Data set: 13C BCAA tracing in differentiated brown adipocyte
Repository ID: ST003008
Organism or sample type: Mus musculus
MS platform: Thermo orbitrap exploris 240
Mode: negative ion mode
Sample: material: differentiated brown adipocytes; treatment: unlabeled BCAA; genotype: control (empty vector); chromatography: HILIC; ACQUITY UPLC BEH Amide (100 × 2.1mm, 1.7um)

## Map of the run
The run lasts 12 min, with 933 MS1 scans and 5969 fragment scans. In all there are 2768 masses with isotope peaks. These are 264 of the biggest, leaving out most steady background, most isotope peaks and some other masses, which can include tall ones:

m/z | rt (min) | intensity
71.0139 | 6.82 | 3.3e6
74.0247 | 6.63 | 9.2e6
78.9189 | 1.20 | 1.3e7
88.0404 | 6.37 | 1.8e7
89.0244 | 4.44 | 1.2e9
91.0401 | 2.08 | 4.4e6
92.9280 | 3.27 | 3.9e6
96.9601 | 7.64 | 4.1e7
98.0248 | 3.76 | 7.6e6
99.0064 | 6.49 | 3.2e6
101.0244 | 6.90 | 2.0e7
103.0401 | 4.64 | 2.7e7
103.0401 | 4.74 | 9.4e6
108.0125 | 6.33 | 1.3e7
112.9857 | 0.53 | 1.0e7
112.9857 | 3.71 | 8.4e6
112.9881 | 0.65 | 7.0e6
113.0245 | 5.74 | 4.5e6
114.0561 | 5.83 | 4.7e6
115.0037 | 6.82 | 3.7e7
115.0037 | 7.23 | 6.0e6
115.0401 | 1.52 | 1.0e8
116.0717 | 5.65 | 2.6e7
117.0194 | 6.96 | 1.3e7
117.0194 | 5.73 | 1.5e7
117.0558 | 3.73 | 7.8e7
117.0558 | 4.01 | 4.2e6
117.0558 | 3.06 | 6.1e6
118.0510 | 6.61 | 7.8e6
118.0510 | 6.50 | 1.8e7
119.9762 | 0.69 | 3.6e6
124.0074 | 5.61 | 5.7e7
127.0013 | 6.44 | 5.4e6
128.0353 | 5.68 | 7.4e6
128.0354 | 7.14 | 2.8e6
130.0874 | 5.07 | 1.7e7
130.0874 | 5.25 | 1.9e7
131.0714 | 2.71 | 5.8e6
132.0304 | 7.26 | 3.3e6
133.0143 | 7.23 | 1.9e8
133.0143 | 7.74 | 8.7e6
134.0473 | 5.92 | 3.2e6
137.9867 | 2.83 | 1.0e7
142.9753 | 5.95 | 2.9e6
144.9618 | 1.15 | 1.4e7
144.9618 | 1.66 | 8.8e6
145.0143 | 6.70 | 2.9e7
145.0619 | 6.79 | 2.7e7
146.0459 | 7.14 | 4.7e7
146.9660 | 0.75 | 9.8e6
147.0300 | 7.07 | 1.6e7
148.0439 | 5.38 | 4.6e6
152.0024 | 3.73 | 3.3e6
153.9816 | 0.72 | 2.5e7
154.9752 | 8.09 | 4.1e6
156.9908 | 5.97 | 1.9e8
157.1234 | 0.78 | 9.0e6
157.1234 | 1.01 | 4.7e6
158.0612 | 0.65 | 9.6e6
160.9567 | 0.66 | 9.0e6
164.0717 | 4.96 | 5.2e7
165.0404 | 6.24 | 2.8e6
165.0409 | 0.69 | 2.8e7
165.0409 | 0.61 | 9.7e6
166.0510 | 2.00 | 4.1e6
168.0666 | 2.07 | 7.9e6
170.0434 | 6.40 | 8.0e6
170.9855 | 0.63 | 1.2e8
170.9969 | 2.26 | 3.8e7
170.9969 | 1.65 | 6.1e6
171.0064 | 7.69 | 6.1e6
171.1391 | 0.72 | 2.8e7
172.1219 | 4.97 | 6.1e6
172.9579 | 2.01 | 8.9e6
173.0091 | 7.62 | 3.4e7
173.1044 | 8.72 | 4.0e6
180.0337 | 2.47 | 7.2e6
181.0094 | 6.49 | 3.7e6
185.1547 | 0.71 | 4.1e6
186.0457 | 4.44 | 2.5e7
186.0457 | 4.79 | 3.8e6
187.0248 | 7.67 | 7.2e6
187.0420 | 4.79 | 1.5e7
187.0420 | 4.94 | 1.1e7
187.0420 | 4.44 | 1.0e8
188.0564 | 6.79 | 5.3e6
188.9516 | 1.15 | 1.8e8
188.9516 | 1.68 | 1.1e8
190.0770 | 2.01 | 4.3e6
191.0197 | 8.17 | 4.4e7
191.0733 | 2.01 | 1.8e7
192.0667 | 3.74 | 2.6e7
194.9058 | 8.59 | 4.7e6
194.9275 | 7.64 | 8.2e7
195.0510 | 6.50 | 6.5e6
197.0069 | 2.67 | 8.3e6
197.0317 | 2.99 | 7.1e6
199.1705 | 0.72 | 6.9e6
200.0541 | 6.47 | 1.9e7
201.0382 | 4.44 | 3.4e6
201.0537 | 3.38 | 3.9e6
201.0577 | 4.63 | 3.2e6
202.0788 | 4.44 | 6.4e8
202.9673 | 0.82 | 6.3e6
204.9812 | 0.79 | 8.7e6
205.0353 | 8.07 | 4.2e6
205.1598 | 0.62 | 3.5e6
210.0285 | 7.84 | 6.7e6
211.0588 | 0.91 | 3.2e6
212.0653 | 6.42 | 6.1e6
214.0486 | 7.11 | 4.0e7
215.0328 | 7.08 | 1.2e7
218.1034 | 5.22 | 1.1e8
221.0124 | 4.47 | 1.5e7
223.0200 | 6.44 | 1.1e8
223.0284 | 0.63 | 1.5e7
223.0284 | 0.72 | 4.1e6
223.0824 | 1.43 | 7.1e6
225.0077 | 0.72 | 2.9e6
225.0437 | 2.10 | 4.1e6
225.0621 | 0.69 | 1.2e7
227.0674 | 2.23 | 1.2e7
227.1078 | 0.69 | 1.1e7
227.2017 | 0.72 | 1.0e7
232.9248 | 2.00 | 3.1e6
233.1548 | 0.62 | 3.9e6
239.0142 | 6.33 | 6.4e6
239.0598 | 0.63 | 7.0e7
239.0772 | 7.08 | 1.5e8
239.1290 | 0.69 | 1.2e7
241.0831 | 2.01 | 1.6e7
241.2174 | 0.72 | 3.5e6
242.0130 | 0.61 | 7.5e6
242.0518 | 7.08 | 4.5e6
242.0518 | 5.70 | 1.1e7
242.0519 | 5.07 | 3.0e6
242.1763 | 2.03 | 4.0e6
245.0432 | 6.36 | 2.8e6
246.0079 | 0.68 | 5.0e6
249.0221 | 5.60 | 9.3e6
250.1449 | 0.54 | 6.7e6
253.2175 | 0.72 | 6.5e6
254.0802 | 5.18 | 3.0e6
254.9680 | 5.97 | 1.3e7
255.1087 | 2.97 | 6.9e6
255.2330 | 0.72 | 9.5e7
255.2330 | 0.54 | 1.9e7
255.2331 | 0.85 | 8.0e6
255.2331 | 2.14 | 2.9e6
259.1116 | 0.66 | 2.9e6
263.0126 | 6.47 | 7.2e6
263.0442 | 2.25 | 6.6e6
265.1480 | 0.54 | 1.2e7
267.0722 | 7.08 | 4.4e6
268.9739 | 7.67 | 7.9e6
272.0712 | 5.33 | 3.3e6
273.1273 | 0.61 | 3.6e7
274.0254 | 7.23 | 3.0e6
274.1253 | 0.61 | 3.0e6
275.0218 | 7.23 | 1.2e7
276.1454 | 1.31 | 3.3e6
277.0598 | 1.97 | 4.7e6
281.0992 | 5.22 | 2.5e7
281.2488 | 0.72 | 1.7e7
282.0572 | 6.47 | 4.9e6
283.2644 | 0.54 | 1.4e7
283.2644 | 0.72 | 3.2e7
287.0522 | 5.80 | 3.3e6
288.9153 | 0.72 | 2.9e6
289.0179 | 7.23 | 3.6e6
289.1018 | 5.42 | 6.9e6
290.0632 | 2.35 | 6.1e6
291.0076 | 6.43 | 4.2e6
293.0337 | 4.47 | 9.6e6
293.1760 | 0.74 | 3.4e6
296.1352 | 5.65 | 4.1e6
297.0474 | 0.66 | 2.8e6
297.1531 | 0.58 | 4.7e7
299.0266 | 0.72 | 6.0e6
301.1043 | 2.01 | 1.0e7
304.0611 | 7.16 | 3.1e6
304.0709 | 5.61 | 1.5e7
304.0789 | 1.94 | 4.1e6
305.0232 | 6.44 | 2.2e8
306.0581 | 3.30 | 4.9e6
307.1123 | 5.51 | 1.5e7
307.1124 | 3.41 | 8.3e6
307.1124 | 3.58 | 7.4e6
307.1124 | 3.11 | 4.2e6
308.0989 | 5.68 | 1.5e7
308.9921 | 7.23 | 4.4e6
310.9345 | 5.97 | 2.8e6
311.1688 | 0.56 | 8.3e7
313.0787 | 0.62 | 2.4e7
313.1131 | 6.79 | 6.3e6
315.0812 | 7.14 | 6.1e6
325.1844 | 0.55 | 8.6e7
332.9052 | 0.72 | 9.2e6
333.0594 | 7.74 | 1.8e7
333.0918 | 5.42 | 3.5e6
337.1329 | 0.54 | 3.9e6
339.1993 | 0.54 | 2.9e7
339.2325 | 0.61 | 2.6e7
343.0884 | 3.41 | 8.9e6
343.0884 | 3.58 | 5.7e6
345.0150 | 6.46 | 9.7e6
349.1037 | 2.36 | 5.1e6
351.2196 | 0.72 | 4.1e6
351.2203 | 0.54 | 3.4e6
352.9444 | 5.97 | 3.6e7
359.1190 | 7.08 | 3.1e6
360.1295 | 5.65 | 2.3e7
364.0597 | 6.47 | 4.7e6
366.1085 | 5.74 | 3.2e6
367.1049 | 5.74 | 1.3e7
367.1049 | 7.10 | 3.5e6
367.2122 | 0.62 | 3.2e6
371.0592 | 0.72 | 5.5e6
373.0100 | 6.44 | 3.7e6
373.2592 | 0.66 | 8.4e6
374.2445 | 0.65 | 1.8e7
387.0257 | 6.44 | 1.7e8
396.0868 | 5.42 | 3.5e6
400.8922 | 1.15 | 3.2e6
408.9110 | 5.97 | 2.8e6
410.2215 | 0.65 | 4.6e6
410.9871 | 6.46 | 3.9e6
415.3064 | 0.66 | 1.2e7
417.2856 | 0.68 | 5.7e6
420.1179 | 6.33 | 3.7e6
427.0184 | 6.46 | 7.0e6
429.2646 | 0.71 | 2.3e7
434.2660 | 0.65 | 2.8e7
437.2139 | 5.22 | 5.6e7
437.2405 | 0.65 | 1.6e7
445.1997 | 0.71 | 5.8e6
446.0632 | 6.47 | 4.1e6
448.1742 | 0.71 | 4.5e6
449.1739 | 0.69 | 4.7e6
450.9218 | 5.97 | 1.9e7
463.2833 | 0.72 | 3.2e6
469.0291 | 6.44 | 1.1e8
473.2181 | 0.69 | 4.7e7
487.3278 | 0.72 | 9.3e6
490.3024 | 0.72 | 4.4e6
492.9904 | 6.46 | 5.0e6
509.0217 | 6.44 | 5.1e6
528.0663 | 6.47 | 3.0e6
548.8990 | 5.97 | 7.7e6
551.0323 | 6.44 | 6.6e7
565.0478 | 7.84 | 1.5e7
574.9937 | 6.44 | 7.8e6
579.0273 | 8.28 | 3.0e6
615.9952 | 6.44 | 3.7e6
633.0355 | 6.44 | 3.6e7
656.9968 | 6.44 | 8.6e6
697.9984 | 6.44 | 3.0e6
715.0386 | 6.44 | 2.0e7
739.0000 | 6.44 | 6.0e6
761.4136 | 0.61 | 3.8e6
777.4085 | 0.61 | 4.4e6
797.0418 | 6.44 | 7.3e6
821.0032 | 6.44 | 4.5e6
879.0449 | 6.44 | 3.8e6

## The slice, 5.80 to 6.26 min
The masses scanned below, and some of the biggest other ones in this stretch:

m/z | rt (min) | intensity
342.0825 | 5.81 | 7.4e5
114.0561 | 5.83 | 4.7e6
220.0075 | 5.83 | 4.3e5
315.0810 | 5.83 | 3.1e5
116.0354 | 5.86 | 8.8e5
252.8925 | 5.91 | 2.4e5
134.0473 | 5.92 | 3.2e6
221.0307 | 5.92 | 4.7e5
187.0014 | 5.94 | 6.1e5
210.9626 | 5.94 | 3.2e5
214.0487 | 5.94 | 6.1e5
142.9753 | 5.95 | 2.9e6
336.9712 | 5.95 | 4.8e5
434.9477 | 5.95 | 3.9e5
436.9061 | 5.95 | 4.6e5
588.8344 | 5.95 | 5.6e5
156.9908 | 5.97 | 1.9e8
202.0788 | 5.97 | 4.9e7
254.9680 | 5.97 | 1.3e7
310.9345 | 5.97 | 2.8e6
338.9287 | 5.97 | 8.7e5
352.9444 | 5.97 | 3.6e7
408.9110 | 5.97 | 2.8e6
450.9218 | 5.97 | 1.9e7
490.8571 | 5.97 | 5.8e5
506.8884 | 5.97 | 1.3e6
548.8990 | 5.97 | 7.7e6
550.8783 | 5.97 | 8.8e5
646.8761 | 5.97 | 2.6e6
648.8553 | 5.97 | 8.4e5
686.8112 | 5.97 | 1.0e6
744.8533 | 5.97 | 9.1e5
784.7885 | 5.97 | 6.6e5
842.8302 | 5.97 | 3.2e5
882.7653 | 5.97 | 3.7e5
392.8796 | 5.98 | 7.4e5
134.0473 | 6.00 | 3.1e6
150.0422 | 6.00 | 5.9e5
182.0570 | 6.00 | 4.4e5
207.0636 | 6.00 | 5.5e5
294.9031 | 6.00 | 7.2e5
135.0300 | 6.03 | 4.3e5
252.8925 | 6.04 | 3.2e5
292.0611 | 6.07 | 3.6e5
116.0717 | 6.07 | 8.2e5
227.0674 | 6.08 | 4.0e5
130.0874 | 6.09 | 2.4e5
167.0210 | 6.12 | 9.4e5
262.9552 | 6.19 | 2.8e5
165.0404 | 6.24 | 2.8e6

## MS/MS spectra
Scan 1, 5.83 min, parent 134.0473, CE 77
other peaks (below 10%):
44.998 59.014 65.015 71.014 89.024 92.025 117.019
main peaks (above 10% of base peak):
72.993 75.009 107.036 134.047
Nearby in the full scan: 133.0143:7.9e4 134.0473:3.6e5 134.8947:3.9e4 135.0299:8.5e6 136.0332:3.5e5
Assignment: Composition C5H4N5-; not identified further. Much of the strong signal is not assigned to this ion.

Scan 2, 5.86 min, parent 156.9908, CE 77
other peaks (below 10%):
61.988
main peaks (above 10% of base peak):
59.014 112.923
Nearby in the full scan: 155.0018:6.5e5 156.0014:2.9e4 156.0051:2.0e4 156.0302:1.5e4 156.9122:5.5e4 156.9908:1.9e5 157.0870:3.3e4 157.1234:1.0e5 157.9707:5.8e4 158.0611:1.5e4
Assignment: Losses from the precursor: H3PO4 to 59.014. Fragments with one fitting formula: 59.014 C2H3O2-. The spectrum may be mixed.

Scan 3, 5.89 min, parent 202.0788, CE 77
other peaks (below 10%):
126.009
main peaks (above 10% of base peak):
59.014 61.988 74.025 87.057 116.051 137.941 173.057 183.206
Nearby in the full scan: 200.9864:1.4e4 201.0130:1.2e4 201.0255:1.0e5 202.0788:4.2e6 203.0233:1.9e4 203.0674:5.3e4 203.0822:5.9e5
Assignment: Fragments with one fitting formula: 87.057 C3H7N2O-.

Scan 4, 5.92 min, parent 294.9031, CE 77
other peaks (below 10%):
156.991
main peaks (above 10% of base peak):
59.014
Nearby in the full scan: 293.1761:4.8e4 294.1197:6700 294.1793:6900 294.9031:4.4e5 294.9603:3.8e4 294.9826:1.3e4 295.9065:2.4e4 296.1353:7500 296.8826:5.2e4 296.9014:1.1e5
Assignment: Probably not a sample metabolite as such: salt cluster ion, C4H6O8ClK2-. Estimated probability 0.97.

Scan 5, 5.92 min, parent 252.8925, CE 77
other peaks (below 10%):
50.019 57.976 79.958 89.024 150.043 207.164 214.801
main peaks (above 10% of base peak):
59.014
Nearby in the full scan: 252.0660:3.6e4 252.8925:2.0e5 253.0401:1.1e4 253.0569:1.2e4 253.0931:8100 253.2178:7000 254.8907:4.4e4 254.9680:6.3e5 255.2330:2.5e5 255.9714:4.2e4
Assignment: No annotation.

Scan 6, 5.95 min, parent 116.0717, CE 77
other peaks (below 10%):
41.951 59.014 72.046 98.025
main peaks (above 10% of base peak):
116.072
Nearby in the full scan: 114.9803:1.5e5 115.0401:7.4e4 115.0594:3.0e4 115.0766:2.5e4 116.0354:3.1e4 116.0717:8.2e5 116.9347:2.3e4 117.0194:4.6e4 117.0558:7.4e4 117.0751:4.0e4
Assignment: Likely formula C5H11NO2 ([M-H]-, ion C5H10NO2-). Estimated probability 0.89.
Peaks:
  59.014 = C2H3O2- loss of C3H7N
  72.046 = C3H6NO- loss of C2H4O
  116.072 = C5H10NO2- precursor

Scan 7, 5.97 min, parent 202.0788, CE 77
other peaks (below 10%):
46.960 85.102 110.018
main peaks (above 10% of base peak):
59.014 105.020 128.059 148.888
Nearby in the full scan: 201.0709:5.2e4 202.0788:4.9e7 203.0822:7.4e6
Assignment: Not annotated.

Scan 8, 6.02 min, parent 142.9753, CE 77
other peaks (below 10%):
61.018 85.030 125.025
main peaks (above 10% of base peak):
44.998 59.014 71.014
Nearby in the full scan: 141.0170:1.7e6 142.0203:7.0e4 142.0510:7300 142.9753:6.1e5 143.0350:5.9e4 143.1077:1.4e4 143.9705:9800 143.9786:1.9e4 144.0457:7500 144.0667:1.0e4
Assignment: Probably not a sample metabolite as such: salt cluster ion, C3H4O4K-. Estimated probability 0.97.

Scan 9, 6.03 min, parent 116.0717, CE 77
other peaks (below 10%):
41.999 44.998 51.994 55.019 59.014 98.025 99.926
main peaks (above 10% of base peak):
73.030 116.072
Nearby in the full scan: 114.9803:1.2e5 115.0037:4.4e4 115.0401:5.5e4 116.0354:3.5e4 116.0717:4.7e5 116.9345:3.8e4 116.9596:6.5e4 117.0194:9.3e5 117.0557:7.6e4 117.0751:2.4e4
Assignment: Likely formula C5H11NO2 ([M-H]-, ion C5H10NO2-). Estimated probability 0.92.
Chance of each structure for C5H11NO2 [M-H]-:
  VALINE, CC(C)C(N)C(=O)O, p=0.10
  other, p=0.90
Peaks:
  55.019 = C3H3O- loss of C2H7NO
  59.014 = C2H3O2- loss of C3H7N
  73.030 = C3H5O2- loss of C2H5N
  116.072 = C5H10NO2- precursor

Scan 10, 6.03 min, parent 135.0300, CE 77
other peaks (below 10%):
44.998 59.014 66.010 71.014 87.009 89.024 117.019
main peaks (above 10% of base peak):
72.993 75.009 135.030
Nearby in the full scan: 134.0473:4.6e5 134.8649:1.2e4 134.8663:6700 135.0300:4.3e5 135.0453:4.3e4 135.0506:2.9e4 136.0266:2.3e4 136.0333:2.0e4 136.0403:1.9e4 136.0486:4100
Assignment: Threonic acid, C4H8O5, [M-H]-, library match (level 2). SMILES O=C(O)C(O)C(O)CO.
Peaks:
  44.998 = CHO2- loss of C3H6O3
  59.014 = C2H3O2- acetate or sugar cross-ring ion
  71.014 = C3H3O2- loss of CH2O2 + H2O
  72.993 = C2HO3- loss of C2H6O2
  75.009 = C2H3O3- loss of C2H4O2
  87.009 = C3H3O3- loss of CH4O2
  89.024 = C3H5O3- loss of CH2O2
  117.019 = C4H5O4- loss of H2O
  135.030 = C4H7O5- precursor

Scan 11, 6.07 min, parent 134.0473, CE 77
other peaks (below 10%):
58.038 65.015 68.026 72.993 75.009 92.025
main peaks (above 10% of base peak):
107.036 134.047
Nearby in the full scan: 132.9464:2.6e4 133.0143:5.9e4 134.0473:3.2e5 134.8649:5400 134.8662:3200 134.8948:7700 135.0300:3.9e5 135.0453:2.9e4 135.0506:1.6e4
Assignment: Composition C5H4N5-; not identified further. Estimated probability 1.00.
Peaks:
  65.015 = C3HN2- loss of C2H3N3
  92.025 = C4H2N3- loss of CH2N2
  107.036 = C4H3N4- loss of HCN
  134.047 = C5H4N5- precursor

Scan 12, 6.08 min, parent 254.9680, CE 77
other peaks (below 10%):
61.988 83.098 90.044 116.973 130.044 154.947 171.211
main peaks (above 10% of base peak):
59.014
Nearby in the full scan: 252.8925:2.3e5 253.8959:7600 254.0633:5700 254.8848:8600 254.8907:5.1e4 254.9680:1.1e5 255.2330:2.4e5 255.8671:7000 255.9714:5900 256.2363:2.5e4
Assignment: Probably not a sample metabolite as such: salt cluster ion, C6H9O6K2-. This scan alone may not settle the call. Estimated probability 0.95. The spectrum may be mixed.

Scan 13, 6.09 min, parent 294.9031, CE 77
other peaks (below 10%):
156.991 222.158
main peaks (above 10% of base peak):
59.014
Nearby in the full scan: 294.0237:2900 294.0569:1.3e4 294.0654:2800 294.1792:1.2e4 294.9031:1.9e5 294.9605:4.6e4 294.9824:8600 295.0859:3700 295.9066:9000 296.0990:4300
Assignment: Probably not a sample metabolite as such: salt cluster ion, C4H6O8ClK2-. Estimated probability 0.97.

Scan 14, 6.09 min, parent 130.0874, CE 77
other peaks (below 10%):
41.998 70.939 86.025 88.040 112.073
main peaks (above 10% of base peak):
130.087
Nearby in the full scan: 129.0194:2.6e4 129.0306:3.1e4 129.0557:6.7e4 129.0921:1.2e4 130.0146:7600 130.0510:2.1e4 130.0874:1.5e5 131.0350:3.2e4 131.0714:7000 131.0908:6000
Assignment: Likely formula C6H13NO2 ([M-H]-, ion C6H12NO2-). Estimated probability 0.89.
Chance of each structure for C6H13NO2 [M-H]-:
  Aminocaproic acid, NCCCCCC(=O)O, p=0.11
  other, p=0.89
Peaks:
  41.998 = CNO- loss of C5H12O
  86.025 = C3H4NO2- loss of C3H8
  88.040 = C3H6NO2- loss of C3H6
  130.087 = C6H12NO2- precursor

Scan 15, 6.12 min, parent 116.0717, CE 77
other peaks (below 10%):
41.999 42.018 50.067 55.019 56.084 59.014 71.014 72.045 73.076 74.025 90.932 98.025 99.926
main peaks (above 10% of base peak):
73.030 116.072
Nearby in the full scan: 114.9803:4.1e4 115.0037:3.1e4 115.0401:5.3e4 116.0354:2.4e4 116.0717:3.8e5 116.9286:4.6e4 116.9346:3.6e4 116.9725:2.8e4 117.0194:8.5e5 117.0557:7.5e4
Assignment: Likely formula C5H11NO2 ([M-H]-, ion C5H10NO2-). Estimated probability 0.95. Class: Carboxylic acids and derivatives.
Chance of each structure for C5H11NO2 [M-H]-:
  VALINE, CC(C)C(N)C(=O)O, p=0.10
  other, p=0.90
Peaks:
  41.999 = CNO- loss of C4H10O
  55.019 = C3H3O- loss of C2H7NO
  59.014 = C2H3O2- loss of C3H7N
  73.030 = C3H5O2- loss of C2H5N
  74.025 = C2H4NO2- loss of C3H6
  116.072 = C5H10NO2- precursor

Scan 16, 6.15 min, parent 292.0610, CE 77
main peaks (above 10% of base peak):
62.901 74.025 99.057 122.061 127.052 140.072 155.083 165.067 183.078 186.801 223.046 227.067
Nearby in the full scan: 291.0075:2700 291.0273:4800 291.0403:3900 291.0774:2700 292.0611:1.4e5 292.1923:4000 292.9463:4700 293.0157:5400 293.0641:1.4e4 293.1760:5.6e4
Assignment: Ion formula probably C9H14N3O6S-. Estimated probability 0.80.
Peaks:
  74.025 = C2H4NO2-
  99.057 = C4H7N2O-
  122.061 = C7H8NO-
  127.052 = C5H7N2O2-
  140.072 = C7H10NO2-
  155.083 = C7H11N2O2-
  165.067 = C8H9N2O2-
  183.078 = C8H11N2O3-
  227.067 = C9H11N2O5- loss of H3NOS

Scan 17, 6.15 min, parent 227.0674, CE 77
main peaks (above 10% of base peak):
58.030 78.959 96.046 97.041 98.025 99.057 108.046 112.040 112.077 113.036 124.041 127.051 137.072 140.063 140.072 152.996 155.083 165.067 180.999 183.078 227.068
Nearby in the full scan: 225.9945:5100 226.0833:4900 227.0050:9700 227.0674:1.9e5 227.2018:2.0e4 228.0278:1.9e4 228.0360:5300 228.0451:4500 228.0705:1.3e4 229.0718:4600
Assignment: Appears at about the same time as scan 16, whose fragments include this mass, so it may be a piece formed before the scan. Without that clue: Likely formula C9H12N2O5 ([M-H]-, ion C9H11N2O5-). Estimated probability 0.96. Class: Carboxylic acids and derivatives.
Peaks:
  58.030 = C2H4NO-
  96.046 = C5H6NO-
  97.041 = C4H5N2O-
  98.025 = C4H4NO2-
  99.057 = C4H7N2O-
  108.046 = C6H6NO-
  112.040 = C5H6NO2-
  112.077 = C6H10NO-
  113.036 = C4H5N2O2-
  124.041 = C6H6NO2-
  127.051 = C5H7N2O2-
  137.072 = C7H9N2O- loss of C2H2O4
  140.072 = C7H10NO2- loss of C2HNO3
  155.083 = C7H11N2O2- loss of C2O3
  165.067 = C8H9N2O2- loss of CH2O3
  183.078 = C8H11N2O3- loss of CO2
  227.068 = C9H11N2O5- precursor

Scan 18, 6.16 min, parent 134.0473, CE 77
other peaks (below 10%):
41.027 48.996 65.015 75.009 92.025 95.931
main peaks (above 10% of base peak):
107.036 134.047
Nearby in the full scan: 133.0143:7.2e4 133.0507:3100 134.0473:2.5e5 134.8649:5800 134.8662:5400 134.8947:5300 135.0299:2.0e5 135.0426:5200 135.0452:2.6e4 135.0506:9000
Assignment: Composition C5H4N5-; not identified further. Estimated probability 1.00.
Peaks:
  65.015 = C3HN2- loss of C2H3N3
  92.025 = C4H2N3- loss of CH2N2
  107.036 = C4H3N4- loss of HCN
  134.047 = C5H4N5- precursor

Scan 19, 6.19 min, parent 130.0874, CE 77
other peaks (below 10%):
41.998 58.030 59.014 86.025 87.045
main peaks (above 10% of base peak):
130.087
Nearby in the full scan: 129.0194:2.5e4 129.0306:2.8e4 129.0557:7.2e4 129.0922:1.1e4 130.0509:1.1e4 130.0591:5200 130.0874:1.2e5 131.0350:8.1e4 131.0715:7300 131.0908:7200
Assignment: Likely formula C6H13NO2 ([M-H]-, ion C6H12NO2-). Estimated probability 0.89.
Peaks:
  41.998 = CNO- loss of C5H12O
  58.030 = C2H4NO- loss of C4H8O
  59.014 = C2H3O2- loss of C4H9N
  86.025 = C3H4NO2- loss of C3H8
  87.045 = C4H7O2- loss of C2H5N
  130.087 = C6H12NO2- precursor

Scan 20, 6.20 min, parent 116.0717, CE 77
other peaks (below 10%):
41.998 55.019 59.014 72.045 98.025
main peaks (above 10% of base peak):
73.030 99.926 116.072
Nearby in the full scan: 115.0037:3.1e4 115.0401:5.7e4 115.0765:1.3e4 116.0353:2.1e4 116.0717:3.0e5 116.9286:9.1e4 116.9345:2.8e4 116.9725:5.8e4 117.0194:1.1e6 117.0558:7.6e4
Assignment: Likely formula C5H11NO2 ([M-H]-, ion C5H10NO2-). Estimated probability 0.94.
Chance of each structure for C5H11NO2 [M-H]-:
  VALINE, CC(C)C(N)C(=O)O, p=0.10
  other, p=0.90
Peaks:
  55.019 = C3H3O- loss of C2H7NO
  59.014 = C2H3O2- loss of C3H7N
  73.030 = C3H5O2- loss of C2H5N
  116.072 = C5H10NO2- precursor

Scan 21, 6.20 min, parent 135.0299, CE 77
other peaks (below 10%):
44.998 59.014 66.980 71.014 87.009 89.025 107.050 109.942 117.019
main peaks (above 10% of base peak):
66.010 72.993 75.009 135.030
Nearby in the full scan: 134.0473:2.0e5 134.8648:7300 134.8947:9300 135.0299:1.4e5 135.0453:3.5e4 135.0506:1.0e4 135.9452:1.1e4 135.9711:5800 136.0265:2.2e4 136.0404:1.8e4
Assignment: [M-H]-, C4H8O5, C(O)(CO)C(O)C(=O)O, Threonic acid [level 2].
Peaks:
  59.014 = C2H3O2- acetate or sugar cross-ring ion
  71.014 = C3H3O2- loss of CH2O2 + H2O
  72.993 = C2HO3- loss of C2H6O2
  75.009 = C2H3O3- loss of C2H4O2
  87.009 = C3H3O3- loss of CH4O2
  89.025 = C3H5O3- loss of CH2O2
  117.019 = C4H5O4- loss of H2O
  135.030 = C4H7O5- precursor

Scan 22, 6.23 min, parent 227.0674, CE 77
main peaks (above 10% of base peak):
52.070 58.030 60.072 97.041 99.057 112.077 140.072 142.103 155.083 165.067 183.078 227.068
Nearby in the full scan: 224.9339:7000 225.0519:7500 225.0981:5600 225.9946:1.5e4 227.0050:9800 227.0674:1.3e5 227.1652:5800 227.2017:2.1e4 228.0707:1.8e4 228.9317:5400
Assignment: Appears at about the same time as scan 16, whose fragments include this mass, so it may be a piece broken off in the ion source. From this scan alone: Likely formula C9H12N2O5 ([M-H]-, ion C9H11N2O5-). Estimated probability 0.95.
Chance of each structure for C9H12N2O5 [M-H]-:
  NC(=O)CCC(NC(=O)C=CC=O)C(=O)O (in silico), p=0.13
  O=C(CCC(=O)C(=O)O)NC1CCNC1=O (in silico), p=0.03
  other, p=0.84
Peaks:
  58.030 = C2H4NO-
  97.041 = C4H5N2O-
  99.057 = C4H7N2O-
  112.077 = C6H10NO-
  140.072 = C7H10NO2- loss of C2HNO3
  155.083 = C7H11N2O2- loss of C2O3
  165.067 = C8H9N2O2- loss of CH2O3
  183.078 = C8H11N2O3- loss of CO2
  227.068 = C9H11N2O5- precursor

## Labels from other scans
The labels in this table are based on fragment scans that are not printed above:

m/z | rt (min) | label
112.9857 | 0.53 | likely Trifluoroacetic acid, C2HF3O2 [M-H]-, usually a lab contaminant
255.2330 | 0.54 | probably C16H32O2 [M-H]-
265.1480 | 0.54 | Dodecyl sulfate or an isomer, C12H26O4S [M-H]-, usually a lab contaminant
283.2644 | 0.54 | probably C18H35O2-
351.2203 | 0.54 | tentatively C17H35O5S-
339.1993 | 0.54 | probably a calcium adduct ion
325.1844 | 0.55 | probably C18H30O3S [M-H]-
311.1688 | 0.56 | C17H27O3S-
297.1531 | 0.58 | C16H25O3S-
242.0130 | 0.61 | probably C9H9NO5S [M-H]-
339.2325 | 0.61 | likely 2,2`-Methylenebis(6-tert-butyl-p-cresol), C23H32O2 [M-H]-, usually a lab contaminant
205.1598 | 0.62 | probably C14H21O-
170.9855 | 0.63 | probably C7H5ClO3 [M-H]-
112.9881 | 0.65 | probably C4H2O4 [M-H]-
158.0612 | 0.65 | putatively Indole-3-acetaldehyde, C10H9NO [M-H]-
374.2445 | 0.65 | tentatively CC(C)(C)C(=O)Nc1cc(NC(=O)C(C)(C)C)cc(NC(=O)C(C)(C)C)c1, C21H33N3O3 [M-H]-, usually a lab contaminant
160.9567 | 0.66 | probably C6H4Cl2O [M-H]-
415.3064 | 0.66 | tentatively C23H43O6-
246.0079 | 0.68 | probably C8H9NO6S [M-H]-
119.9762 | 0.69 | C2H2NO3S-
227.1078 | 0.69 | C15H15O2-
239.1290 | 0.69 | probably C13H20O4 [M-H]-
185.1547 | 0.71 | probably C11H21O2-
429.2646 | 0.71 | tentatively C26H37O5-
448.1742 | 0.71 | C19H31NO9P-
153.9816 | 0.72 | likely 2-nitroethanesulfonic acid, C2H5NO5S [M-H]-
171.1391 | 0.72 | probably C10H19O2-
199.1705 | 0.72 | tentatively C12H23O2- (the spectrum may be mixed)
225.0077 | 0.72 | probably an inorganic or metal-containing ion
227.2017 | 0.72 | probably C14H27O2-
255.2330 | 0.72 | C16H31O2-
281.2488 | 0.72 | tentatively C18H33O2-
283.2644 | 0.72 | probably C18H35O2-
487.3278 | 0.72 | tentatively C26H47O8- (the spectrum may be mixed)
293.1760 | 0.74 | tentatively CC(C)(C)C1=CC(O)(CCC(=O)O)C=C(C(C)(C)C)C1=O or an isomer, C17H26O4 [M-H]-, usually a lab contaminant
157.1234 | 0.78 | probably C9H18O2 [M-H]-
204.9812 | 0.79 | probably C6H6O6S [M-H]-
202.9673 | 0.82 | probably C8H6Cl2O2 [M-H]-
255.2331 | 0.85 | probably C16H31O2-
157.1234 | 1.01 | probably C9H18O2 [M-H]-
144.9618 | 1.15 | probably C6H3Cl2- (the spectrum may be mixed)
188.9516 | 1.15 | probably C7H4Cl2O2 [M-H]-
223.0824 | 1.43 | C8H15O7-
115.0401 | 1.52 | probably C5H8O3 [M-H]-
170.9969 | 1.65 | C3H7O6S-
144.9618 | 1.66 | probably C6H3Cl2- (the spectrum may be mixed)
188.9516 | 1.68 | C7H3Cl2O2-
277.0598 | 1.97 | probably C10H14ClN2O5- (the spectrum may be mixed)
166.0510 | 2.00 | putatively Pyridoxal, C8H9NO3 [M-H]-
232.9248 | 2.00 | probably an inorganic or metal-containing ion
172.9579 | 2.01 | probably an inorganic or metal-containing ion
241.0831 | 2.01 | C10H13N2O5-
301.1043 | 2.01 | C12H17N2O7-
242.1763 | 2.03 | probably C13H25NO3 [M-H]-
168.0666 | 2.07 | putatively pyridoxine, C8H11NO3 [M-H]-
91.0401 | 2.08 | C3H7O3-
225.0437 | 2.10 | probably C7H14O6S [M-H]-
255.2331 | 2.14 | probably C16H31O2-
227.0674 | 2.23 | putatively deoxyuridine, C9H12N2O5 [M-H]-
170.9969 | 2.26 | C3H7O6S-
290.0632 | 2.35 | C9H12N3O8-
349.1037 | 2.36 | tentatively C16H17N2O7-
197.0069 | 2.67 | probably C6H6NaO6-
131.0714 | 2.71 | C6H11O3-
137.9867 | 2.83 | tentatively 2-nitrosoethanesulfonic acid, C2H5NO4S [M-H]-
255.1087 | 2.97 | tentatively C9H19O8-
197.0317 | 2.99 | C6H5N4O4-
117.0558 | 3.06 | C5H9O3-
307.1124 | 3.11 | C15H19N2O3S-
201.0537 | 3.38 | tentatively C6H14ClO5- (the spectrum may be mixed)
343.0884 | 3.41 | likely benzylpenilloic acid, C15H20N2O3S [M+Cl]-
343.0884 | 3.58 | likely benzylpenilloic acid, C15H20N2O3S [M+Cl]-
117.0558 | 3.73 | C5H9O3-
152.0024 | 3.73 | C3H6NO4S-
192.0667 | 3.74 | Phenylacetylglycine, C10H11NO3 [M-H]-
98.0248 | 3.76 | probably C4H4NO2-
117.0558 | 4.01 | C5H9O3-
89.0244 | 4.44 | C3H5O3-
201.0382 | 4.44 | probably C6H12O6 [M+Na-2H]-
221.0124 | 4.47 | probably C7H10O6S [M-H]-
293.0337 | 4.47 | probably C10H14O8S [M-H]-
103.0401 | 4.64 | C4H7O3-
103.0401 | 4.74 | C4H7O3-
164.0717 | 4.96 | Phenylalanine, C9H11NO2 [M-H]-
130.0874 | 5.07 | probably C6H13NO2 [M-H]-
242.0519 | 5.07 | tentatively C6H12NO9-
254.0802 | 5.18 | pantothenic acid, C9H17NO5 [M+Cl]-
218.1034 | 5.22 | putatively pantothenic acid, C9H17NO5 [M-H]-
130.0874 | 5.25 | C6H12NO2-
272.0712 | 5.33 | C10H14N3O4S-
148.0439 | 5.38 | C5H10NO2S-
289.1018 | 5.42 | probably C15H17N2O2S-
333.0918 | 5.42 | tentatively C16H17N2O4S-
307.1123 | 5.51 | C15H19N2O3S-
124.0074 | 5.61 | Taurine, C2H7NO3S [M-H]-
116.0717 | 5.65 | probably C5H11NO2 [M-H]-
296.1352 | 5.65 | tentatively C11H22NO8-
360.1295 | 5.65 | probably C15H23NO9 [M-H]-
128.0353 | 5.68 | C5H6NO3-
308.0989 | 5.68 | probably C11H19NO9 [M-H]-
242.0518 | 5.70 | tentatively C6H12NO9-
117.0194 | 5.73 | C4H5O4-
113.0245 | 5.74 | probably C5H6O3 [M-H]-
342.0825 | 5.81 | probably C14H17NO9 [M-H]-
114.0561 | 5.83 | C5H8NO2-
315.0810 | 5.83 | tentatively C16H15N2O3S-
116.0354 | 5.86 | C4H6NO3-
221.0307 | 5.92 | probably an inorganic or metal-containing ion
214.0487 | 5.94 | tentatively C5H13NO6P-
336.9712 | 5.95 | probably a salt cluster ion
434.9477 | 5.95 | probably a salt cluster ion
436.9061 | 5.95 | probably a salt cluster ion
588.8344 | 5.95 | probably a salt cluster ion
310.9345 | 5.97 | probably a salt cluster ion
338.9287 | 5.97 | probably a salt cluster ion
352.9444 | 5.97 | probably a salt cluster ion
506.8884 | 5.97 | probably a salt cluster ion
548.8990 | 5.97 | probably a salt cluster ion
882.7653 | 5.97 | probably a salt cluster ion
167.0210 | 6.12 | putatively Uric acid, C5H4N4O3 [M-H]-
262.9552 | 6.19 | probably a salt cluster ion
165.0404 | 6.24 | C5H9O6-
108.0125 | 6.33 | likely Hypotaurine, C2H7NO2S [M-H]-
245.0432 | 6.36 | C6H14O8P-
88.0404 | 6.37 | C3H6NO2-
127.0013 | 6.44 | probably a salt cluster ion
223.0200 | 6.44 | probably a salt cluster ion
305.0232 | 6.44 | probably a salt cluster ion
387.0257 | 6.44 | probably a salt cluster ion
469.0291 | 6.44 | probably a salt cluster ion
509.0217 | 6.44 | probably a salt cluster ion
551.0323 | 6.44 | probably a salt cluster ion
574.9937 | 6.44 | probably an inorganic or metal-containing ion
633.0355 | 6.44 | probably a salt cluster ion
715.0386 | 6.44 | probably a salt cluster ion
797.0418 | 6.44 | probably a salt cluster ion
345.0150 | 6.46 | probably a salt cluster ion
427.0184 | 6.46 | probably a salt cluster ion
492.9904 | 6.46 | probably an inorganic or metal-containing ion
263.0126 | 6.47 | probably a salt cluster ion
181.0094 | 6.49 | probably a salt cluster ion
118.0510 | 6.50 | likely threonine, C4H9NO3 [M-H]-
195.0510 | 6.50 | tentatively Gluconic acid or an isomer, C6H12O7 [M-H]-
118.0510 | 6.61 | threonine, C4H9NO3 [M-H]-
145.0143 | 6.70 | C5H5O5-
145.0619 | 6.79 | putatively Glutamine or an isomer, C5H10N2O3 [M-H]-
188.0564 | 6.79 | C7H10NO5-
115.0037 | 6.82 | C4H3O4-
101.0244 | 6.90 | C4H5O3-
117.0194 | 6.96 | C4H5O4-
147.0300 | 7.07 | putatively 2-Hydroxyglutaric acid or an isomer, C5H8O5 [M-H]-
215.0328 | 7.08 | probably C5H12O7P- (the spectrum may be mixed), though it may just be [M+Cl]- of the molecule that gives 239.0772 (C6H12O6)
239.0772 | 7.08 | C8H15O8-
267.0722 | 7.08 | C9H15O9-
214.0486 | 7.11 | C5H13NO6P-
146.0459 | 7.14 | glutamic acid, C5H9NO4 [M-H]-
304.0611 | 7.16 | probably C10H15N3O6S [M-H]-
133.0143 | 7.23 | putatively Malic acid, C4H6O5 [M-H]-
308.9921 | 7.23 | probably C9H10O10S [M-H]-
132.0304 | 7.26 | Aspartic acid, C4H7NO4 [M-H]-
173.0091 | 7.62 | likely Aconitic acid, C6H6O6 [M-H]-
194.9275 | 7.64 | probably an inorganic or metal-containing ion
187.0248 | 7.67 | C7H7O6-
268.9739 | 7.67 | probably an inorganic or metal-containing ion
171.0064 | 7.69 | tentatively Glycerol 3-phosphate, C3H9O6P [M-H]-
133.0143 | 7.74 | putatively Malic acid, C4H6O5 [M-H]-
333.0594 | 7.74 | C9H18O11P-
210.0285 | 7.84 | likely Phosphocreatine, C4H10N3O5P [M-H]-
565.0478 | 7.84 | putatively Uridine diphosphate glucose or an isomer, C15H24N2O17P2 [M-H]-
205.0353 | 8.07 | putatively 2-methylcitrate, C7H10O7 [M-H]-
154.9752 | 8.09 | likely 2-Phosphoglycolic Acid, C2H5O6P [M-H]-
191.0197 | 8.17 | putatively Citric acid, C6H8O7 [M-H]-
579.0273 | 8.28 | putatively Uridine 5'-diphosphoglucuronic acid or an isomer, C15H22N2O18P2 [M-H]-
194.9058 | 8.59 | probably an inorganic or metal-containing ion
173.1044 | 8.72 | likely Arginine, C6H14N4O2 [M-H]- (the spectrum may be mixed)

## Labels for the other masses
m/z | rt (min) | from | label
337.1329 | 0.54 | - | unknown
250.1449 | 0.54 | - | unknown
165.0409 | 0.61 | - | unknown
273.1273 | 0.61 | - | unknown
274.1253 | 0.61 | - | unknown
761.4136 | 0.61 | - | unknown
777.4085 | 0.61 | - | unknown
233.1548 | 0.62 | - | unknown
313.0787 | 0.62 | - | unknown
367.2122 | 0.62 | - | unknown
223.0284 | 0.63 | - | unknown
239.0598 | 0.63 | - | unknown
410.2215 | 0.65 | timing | probably [M+Cl]- of the molecule that gives 374.2445 (C21H33N3O3), usually a lab contaminant
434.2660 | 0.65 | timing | probably [M+CH3COO]- of the molecule that gives 374.2445 (C21H33N3O3), usually a lab contaminant
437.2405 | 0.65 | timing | probably [M+NO3]- of the molecule that gives 374.2445 (C21H33N3O3), usually a lab contaminant
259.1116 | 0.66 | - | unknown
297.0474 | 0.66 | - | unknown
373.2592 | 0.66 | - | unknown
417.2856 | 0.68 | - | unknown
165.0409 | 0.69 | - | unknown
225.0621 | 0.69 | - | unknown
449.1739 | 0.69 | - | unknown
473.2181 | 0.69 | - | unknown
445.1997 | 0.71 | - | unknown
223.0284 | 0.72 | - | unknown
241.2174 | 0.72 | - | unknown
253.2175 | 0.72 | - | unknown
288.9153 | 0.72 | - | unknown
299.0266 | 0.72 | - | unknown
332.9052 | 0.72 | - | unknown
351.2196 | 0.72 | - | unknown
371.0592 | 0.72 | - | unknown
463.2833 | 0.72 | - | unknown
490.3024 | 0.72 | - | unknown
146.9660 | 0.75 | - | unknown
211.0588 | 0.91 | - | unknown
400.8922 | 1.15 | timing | probably [2M+Na-2H]- of the molecule that gives 188.9516 (C7H4Cl2O2)
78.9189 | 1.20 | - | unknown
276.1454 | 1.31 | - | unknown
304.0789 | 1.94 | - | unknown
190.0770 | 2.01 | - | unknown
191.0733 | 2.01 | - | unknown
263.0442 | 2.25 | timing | probably [M+Cl]- of the molecule that gives 227.0674 (putatively deoxyuridine)
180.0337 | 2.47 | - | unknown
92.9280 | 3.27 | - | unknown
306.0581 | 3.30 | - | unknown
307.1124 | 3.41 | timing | probably [M-H]- of the molecule that gives 343.0884 (likely benzylpenilloic acid)
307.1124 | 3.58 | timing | probably [M-H]- of the molecule that gives 343.0884 (likely benzylpenilloic acid)
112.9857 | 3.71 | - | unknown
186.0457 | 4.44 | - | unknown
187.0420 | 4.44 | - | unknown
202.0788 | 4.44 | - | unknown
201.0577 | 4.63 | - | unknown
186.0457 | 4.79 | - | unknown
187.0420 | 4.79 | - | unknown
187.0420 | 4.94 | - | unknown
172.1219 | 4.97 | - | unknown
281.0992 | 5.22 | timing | probably [M+NO3]- of the molecule that gives 218.1034 (putatively pantothenic acid)
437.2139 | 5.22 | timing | probably [2M-H]- of the molecule that gives 218.1034 (putatively pantothenic acid)
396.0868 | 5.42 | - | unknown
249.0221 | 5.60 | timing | probably [2M-H]- of the molecule that gives 124.0074 (Taurine)
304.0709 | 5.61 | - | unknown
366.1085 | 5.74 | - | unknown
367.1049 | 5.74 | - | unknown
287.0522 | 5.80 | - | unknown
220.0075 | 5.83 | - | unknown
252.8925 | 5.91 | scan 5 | unknown
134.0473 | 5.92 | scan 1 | probably C5H4N5- (the spectrum may be mixed)
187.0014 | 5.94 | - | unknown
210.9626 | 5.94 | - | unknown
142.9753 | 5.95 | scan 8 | probably a salt cluster ion
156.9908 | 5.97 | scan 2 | unknown
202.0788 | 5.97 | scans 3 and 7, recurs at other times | unknown (perhaps background, or a peak's tail)
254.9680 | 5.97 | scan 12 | probably a salt cluster ion
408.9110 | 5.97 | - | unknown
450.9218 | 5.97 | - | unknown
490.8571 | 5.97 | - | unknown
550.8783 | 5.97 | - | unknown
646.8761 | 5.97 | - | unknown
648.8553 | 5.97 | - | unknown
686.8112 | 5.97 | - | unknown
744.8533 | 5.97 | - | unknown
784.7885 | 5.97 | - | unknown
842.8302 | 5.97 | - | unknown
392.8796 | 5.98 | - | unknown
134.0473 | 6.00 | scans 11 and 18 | C5H4N5-
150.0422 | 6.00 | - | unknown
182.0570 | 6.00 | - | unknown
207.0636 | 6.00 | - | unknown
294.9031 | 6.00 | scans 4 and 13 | probably a salt cluster ion
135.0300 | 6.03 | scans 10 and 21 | putatively Threonic acid, C4H8O5 [M-H]-
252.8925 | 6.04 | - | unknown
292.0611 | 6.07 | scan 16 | tentatively C9H14N3O6S-
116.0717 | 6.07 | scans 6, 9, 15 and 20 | probably C5H11NO2 [M-H]-
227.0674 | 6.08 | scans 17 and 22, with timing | C9H11N2O5-, probably an in-source fragment of the molecule that gives 292.0611 (tentatively C9H14N3O6S-)
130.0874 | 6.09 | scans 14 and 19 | probably C6H13NO2 [M-H]-
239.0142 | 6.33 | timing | probably [2M+Na-2H]- of the molecule that gives 108.0125 (likely Hypotaurine)
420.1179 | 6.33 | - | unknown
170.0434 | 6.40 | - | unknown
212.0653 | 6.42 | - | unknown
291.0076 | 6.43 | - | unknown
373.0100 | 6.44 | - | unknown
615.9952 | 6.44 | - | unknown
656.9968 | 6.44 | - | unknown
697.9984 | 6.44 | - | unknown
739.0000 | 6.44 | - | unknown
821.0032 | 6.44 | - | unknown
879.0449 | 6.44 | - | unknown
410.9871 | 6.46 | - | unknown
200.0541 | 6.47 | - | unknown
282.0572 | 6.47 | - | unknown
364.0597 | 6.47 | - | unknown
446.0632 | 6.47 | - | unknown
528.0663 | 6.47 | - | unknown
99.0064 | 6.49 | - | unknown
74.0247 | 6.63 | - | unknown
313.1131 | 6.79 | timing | probably [2M+Na-2H]- of the molecule that gives 145.0619 (putatively Glutamine or an isomer)
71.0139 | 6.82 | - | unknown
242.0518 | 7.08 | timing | probably [M+NO3]- of the molecule that gives 239.0772 (C6H12O6)
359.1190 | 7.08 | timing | probably [2M-H]- of the molecule that gives 239.0772 (C6H12O6)
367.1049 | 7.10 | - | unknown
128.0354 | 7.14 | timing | probably [M-H-H2O]- of the molecule that gives 146.0459 (glutamic acid)
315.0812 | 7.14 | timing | probably [2M+Na-2H]- of the molecule that gives 146.0459 (glutamic acid)
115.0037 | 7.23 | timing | probably [M-H-H2O]- of the molecule that gives 133.0143 (putatively Malic acid)
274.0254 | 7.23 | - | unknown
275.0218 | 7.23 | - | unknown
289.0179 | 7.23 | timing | probably [2M+Na-2H]- of the molecule that gives 133.0143 (putatively Malic acid)
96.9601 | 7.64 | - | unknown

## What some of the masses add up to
- At 0.65 min, 4 masses probably come from one molecule, tentatively CC(C)(C)C(=O)Nc1cc(NC(=O)C(C)(C)C)cc(NC(=O)C(C)(C)C)c1 (C21H33N3O3), usually a lab contaminant: 374.2445 [M-H]-, 434.2660 [M+CH3COO]-, 410.2215 [M+Cl]- and 437.2405 [M+NO3]-.
- At 1.15 min, 2 masses probably come from one molecule, C7H4Cl2O2: 188.9516 [M-H]- and 400.8922 [2M+Na-2H]-.
- At 2.23 min, 2 masses probably come from one molecule, putatively deoxyuridine (C9H12N2O5): 227.0674 [M-H]- and 263.0442 [M+Cl]-.
- At 3.41 min, 2 masses probably come from one molecule, likely benzylpenilloic acid (C15H20N2O3S): 343.0884 [M+Cl]- and 307.1124 [M-H]-.
- At 3.58 min, 2 masses probably come from one molecule, likely benzylpenilloic acid (C15H20N2O3S): 343.0884 [M+Cl]- and 307.1124 [M-H]-.
- At 5.22 min, 3 masses probably come from one molecule, putatively pantothenic acid (C9H17NO5): 218.1034 [M-H]-, 281.0992 [M+NO3]- and 437.2139 [2M-H]-.
- At 5.61 min, 2 masses probably come from one molecule, Taurine (C2H7NO3S): 124.0074 [M-H]- and 249.0221 [2M-H]-.
- At 6.33 min, 2 masses probably come from one molecule, likely Hypotaurine (C2H7NO2S): 108.0125 [M-H]- and 239.0142 [2M+Na-2H]-.
- At 6.79 min, 2 masses probably come from one molecule, putatively Glutamine or an isomer (C5H10N2O3): 145.0619 [M-H]- and 313.1131 [2M+Na-2H]-.
- At 7.08 min, 3 masses probably come from one molecule, C6H12O6: 239.0772 [M+CH3COO]-, 242.0518 [M+NO3]- and 359.1190 [2M-H]-.
- At 7.14 min, 3 masses probably come from one molecule, glutamic acid (C5H9NO4): 146.0459 [M-H]-, 128.0354 [M-H-H2O]- and 315.0812 [2M+Na-2H]-.
- At 7.23 min, 3 masses probably come from one molecule, putatively Malic acid (C4H6O5): 133.0143 [M-H]-, 115.0037 [M-H-H2O]- and 289.0179 [2M+Na-2H]-.